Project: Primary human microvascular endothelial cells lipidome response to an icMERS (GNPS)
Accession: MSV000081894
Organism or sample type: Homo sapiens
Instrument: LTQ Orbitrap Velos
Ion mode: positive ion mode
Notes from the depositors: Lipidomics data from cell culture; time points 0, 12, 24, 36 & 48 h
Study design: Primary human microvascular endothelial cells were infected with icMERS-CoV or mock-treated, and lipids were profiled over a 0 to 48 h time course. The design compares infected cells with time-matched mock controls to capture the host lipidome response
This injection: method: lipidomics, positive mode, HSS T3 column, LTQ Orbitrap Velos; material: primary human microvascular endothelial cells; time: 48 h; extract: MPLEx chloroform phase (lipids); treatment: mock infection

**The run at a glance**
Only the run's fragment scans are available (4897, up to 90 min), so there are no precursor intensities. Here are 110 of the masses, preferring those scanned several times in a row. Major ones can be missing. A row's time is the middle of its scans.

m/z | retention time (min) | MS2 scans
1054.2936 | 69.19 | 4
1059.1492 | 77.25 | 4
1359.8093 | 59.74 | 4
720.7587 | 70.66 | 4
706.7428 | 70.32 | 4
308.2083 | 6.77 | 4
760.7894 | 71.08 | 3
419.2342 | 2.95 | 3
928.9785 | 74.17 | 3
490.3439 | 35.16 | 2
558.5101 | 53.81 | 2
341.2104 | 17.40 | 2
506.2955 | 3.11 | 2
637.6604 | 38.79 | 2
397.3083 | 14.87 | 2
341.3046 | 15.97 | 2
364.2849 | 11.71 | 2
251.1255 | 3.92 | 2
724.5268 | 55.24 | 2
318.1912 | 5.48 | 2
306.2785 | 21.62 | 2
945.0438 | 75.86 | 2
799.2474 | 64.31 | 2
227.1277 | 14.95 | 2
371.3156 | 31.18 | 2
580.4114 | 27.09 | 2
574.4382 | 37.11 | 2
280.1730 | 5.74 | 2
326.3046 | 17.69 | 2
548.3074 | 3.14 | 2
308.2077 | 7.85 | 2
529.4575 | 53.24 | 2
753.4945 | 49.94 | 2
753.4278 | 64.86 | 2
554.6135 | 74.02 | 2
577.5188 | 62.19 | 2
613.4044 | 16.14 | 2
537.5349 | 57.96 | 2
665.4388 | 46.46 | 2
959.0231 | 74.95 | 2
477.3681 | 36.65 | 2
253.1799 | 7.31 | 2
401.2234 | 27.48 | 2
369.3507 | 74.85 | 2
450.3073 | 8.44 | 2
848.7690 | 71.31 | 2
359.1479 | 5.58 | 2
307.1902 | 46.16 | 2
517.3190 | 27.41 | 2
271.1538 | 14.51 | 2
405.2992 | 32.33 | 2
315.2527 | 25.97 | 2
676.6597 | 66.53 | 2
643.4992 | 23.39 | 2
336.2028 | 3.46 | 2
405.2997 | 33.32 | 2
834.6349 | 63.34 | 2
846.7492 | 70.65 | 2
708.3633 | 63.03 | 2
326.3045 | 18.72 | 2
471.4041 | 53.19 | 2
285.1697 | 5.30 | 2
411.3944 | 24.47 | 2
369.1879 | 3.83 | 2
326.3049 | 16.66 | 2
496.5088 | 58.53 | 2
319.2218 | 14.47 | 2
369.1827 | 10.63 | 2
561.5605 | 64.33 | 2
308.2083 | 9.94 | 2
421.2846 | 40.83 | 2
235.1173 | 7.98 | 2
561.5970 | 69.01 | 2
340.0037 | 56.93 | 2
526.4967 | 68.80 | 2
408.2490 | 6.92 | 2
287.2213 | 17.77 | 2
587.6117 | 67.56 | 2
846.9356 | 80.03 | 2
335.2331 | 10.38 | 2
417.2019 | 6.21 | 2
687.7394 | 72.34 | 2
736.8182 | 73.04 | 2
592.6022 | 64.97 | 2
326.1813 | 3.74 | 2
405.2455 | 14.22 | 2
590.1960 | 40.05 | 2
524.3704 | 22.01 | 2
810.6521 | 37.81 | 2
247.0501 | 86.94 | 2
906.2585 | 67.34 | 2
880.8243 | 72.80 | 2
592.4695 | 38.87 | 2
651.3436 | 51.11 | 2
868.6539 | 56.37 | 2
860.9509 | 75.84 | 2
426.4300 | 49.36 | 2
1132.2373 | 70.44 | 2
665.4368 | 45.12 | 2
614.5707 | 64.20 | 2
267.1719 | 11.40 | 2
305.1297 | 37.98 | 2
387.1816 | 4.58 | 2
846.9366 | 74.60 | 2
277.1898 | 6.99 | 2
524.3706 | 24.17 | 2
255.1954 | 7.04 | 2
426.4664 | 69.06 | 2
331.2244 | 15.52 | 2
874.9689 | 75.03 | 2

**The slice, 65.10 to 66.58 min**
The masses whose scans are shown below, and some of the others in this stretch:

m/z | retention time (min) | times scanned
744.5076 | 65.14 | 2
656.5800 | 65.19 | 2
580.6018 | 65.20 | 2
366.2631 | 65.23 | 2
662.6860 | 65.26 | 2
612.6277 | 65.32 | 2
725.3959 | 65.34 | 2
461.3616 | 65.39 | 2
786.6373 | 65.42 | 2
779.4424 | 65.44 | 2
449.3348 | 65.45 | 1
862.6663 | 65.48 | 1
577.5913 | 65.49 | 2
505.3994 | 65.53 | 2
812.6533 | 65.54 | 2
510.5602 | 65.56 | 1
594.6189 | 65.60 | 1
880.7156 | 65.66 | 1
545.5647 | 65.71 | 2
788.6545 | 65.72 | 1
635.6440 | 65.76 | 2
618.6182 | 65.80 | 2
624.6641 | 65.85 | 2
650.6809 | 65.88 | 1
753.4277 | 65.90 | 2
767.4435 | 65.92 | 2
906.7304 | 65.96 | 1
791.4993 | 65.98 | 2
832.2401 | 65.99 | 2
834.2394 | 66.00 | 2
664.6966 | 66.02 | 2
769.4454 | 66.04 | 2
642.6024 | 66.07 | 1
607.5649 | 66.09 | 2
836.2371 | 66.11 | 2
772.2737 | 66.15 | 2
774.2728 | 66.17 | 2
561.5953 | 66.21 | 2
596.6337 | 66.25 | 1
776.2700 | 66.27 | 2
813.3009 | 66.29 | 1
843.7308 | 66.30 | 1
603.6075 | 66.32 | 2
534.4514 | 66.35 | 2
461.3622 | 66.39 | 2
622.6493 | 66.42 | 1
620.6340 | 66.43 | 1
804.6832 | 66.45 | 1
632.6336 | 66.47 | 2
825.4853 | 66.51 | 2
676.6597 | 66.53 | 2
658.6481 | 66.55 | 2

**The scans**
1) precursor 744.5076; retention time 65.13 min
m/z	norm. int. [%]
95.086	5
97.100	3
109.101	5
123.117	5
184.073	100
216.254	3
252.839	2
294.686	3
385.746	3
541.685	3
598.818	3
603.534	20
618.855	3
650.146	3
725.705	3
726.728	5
Fragments with one fitting formula: 123.117 C9H15+, 95.086 C7H11+.

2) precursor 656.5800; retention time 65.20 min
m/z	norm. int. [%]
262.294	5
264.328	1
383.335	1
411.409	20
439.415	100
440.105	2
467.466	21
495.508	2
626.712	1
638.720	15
Best ion formula, uncertain: C39H78NO6+. A better scan would help confirm this.
Peaks:
  439.415 = C28H55O3+

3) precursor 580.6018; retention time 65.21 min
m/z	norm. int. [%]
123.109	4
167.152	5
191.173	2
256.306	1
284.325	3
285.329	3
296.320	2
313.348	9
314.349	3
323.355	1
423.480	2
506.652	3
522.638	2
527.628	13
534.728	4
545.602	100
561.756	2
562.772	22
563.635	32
Best ion formula, uncertain: C38H78NO2+. A better scan would help confirm this. Much of the strong signal is not assigned to this ion.

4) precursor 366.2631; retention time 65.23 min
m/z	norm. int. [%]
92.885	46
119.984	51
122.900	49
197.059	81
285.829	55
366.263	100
Best ion formula, uncertain: C21H36NO4+. A better scan would help confirm this.

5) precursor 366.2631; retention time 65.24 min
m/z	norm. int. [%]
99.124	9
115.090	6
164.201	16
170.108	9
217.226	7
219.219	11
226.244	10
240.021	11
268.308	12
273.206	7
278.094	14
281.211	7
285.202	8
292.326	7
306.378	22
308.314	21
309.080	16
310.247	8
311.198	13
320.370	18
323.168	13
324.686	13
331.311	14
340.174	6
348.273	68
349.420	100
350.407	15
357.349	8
Best ion formula, uncertain: C21H36NO4+. A better scan would help confirm this. Much of the strong signal is not assigned to this ion.

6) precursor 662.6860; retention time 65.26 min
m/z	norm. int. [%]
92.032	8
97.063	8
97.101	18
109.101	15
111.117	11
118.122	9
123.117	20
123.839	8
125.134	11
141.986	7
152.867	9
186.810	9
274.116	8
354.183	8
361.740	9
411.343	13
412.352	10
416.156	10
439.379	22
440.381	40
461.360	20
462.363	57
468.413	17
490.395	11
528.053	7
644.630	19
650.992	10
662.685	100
Fragments with one fitting formula: 123.117 C9H15+, 118.122 C6H16NO+, 111.117 C8H15+, 109.101 C8H13+, 97.101 C7H13+.

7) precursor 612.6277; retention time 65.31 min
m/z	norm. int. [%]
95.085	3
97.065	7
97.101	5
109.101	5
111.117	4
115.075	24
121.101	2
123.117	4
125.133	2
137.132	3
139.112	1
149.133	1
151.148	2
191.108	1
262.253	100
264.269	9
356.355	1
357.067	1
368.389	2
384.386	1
Ranked ion formulas (unconfirmed): C39H82NO3+ 0.60. Under C39H82NO3+: peaks explained: 264.269 C18H34N+, 262.253 C18H32N+, 123.117 C9H15+, 115.075 C6H11O2+, 111.117 C8H15+, 109.101 C8H13+, 97.101 C7H13+, 97.065 C6H9O+.

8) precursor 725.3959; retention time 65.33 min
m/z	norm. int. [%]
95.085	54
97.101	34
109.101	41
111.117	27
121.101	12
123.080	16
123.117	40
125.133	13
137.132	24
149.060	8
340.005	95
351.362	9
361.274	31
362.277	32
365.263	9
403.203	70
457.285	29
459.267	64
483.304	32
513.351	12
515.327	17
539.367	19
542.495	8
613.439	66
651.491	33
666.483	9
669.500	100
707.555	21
Fragments with one fitting formula: 137.132 C10H17+, 125.133 C9H17+, 123.117 C9H15+, 121.101 C9H13+, 111.117 C8H15+, 109.101 C8H13+, 97.101 C7H13+, 95.085 C7H11+.

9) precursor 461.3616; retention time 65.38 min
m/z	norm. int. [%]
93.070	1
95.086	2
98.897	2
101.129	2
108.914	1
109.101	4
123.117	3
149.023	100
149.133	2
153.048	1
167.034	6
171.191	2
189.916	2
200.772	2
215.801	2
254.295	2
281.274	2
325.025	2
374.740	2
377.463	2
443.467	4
Ion C29H49O4+, likely [M+H]+ of C29H48O4; structure open. Class: Benzene and substituted derivatives.
Peaks:
  167.034 = C8H7O4+
  149.023 = C8H5O3+
Possible structures for C29H48O4 [M+H]+ (probability):
  1-O-decyl 2-O-undecyl benzene-1,2-dicarboxylate, CCCCCCCCCCCOC(=O)c1ccccc1C(=O)OCCCCCCCCCC (25%)
  CCCCCCCCCCCCCCOC(=O)c1ccccc1C(=O)OC(C(C)C)C(C)C (4%)
  2-O-heptan-2-yl 1-O-tetradecyl benzene-1,2-dicarboxylate, CCCCCCCCCCCCCCOC(=O)c1ccccc1C(=O)OC(C)CCCCC (3%)
  1-O-decyl 2-O-(9-methyldecyl) benzene-1,2-dicarboxylate, CCCCCCCCCCOC(=O)c1ccccc1C(=O)OCCCCCCCCC(C)C (3%)
  none of these (65%)

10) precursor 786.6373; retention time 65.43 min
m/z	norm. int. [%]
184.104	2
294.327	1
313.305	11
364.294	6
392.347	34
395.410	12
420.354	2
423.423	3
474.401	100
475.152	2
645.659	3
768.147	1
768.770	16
Ion formula C45H89NO7P+; adduct and structure open. A better scan would help confirm this.

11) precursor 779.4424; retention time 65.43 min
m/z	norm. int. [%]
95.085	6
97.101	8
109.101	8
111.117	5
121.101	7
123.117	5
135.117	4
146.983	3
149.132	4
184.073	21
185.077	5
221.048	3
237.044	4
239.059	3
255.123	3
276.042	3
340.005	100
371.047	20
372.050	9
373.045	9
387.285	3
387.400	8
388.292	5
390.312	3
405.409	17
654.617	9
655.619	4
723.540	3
Fragments with one fitting formula: 123.117 C9H15+, 121.101 C9H13+, 111.117 C8H15+, 109.101 C8H13+, 97.101 C7H13+, 95.085 C7H11+.

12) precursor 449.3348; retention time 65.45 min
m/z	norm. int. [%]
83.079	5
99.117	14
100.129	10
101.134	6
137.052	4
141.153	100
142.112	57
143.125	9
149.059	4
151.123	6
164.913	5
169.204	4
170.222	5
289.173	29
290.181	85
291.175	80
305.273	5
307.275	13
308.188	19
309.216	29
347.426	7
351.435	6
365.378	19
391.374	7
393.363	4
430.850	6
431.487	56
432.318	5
Fragments with one fitting formula: 151.123 C9H15N2+, 99.117 C7H15+.

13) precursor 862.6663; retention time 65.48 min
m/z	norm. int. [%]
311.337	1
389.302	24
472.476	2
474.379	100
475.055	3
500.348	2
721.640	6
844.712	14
Ion formula C51H93NO7P+; adduct and structure open. A better scan would help confirm this.

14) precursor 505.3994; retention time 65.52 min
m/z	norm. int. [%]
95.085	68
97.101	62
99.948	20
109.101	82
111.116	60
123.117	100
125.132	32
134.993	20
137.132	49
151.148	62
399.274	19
Fragments with one fitting formula: 151.148 C11H19+, 137.132 C10H17+, 125.132 C9H17+, 123.117 C9H15+, 111.116 C8H15+, 109.101 C8H13+, 97.101 C7H13+, 95.085 C7H11+.

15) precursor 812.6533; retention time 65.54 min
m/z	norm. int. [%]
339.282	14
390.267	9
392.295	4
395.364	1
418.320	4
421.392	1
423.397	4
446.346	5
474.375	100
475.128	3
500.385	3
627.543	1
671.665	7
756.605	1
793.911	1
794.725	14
Ion formula C47H91NO7P+; adduct and structure open. A better scan would help confirm this.

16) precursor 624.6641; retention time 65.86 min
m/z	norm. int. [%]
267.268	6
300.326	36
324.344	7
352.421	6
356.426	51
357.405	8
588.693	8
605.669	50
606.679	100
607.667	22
Best ion formula, uncertain: C41H86NO2+. A better scan would help confirm this.

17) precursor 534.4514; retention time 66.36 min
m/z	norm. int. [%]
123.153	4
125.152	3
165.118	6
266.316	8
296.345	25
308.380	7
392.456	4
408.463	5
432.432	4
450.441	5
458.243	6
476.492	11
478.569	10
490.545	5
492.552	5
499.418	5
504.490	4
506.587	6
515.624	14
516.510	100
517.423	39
Best ion formula, uncertain: C33H60NO4+. A better scan would help confirm this.

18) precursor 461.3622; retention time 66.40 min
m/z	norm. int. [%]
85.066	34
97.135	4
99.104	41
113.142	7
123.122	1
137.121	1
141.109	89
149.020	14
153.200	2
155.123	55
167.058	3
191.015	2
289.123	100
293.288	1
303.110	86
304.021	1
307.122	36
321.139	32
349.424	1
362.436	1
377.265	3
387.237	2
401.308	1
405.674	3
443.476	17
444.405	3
Ion formula C29H49O4+; adduct and structure open. A better scan would help confirm this. Much of the strong signal is not assigned to this ion.

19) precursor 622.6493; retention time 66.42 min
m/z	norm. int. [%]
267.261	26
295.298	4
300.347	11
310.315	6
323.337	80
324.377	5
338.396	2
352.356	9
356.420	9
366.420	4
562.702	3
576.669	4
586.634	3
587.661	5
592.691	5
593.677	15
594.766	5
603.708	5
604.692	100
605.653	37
Best ion formula, uncertain: C41H84NO2+.

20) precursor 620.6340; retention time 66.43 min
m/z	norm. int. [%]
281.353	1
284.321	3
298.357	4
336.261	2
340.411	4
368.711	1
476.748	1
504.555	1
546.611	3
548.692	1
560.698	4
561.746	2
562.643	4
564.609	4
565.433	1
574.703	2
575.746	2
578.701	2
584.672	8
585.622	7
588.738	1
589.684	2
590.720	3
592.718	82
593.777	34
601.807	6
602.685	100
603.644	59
Likely inorganic or metal-containing ion.

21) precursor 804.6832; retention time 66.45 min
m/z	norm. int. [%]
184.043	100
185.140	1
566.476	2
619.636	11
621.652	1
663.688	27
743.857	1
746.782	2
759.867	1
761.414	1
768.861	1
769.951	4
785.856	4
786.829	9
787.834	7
Ion C46H95NO7P+, likely [M+H]+ of C46H94NO7P; structure open. A better scan would help confirm this.
Peaks:
  619.636 = C42H83O2+

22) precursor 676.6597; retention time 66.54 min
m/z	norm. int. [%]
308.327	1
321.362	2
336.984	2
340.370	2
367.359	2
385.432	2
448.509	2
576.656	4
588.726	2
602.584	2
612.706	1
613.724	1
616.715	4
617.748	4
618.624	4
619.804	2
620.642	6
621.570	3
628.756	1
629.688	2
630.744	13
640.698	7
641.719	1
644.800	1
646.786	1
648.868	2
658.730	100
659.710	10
Likely inorganic or metal-containing ion.

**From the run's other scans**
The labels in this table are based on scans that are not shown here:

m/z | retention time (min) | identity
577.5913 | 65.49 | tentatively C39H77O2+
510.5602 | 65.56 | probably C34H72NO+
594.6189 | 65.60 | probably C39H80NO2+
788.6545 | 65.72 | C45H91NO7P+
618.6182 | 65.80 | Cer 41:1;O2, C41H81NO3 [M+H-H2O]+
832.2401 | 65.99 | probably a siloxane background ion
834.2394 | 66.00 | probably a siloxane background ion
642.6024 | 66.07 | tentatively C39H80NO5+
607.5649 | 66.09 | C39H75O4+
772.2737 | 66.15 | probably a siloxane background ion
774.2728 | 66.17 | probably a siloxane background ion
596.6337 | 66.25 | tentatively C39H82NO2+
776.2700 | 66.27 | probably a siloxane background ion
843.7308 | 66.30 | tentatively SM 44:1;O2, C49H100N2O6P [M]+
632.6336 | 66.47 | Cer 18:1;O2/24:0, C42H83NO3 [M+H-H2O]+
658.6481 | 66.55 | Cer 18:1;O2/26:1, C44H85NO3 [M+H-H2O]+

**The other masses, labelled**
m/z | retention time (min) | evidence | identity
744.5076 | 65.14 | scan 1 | unassigned
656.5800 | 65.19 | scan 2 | tentatively C39H78NO6+
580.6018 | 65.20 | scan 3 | tentatively C38H78NO2+ (the spectrum may be mixed)
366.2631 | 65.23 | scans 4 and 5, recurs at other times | tentatively C21H36NO4+ (perhaps background, or a peak's tail)
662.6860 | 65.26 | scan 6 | unassigned
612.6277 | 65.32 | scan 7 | unassigned
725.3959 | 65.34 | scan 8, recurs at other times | unassigned (perhaps background, or a peak's tail)
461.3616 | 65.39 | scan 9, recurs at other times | probably C29H48O4 [M+H]+ (perhaps background, or a peak's tail)
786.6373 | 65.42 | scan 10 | probably C45H89NO7P+
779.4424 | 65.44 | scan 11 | unassigned
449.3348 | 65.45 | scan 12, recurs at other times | unassigned (perhaps background, or a peak's tail)
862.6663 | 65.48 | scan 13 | probably C51H93NO7P+
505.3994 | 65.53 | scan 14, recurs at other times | unassigned (perhaps background, or a peak's tail)
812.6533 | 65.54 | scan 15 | probably C47H91NO7P+
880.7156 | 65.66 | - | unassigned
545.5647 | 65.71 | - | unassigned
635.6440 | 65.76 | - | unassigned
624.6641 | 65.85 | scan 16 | tentatively C41H86NO2+
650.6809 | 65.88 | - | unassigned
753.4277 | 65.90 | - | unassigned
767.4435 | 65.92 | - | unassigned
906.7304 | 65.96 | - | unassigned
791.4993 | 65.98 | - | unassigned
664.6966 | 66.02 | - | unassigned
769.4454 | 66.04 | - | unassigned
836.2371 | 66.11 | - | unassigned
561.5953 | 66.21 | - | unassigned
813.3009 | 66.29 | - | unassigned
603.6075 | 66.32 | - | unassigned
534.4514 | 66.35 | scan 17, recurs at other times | tentatively C33H60NO4+ (perhaps background, or a peak's tail)
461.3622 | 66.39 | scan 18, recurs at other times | probably C29H49O4+ (the spectrum may be mixed) (perhaps background, or a peak's tail)
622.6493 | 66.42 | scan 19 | tentatively C41H84NO2+
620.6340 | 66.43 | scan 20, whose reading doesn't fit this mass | unassigned
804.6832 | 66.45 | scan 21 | probably C46H94NO7P [M+H]+
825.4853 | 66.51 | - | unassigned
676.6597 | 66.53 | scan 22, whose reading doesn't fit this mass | unassigned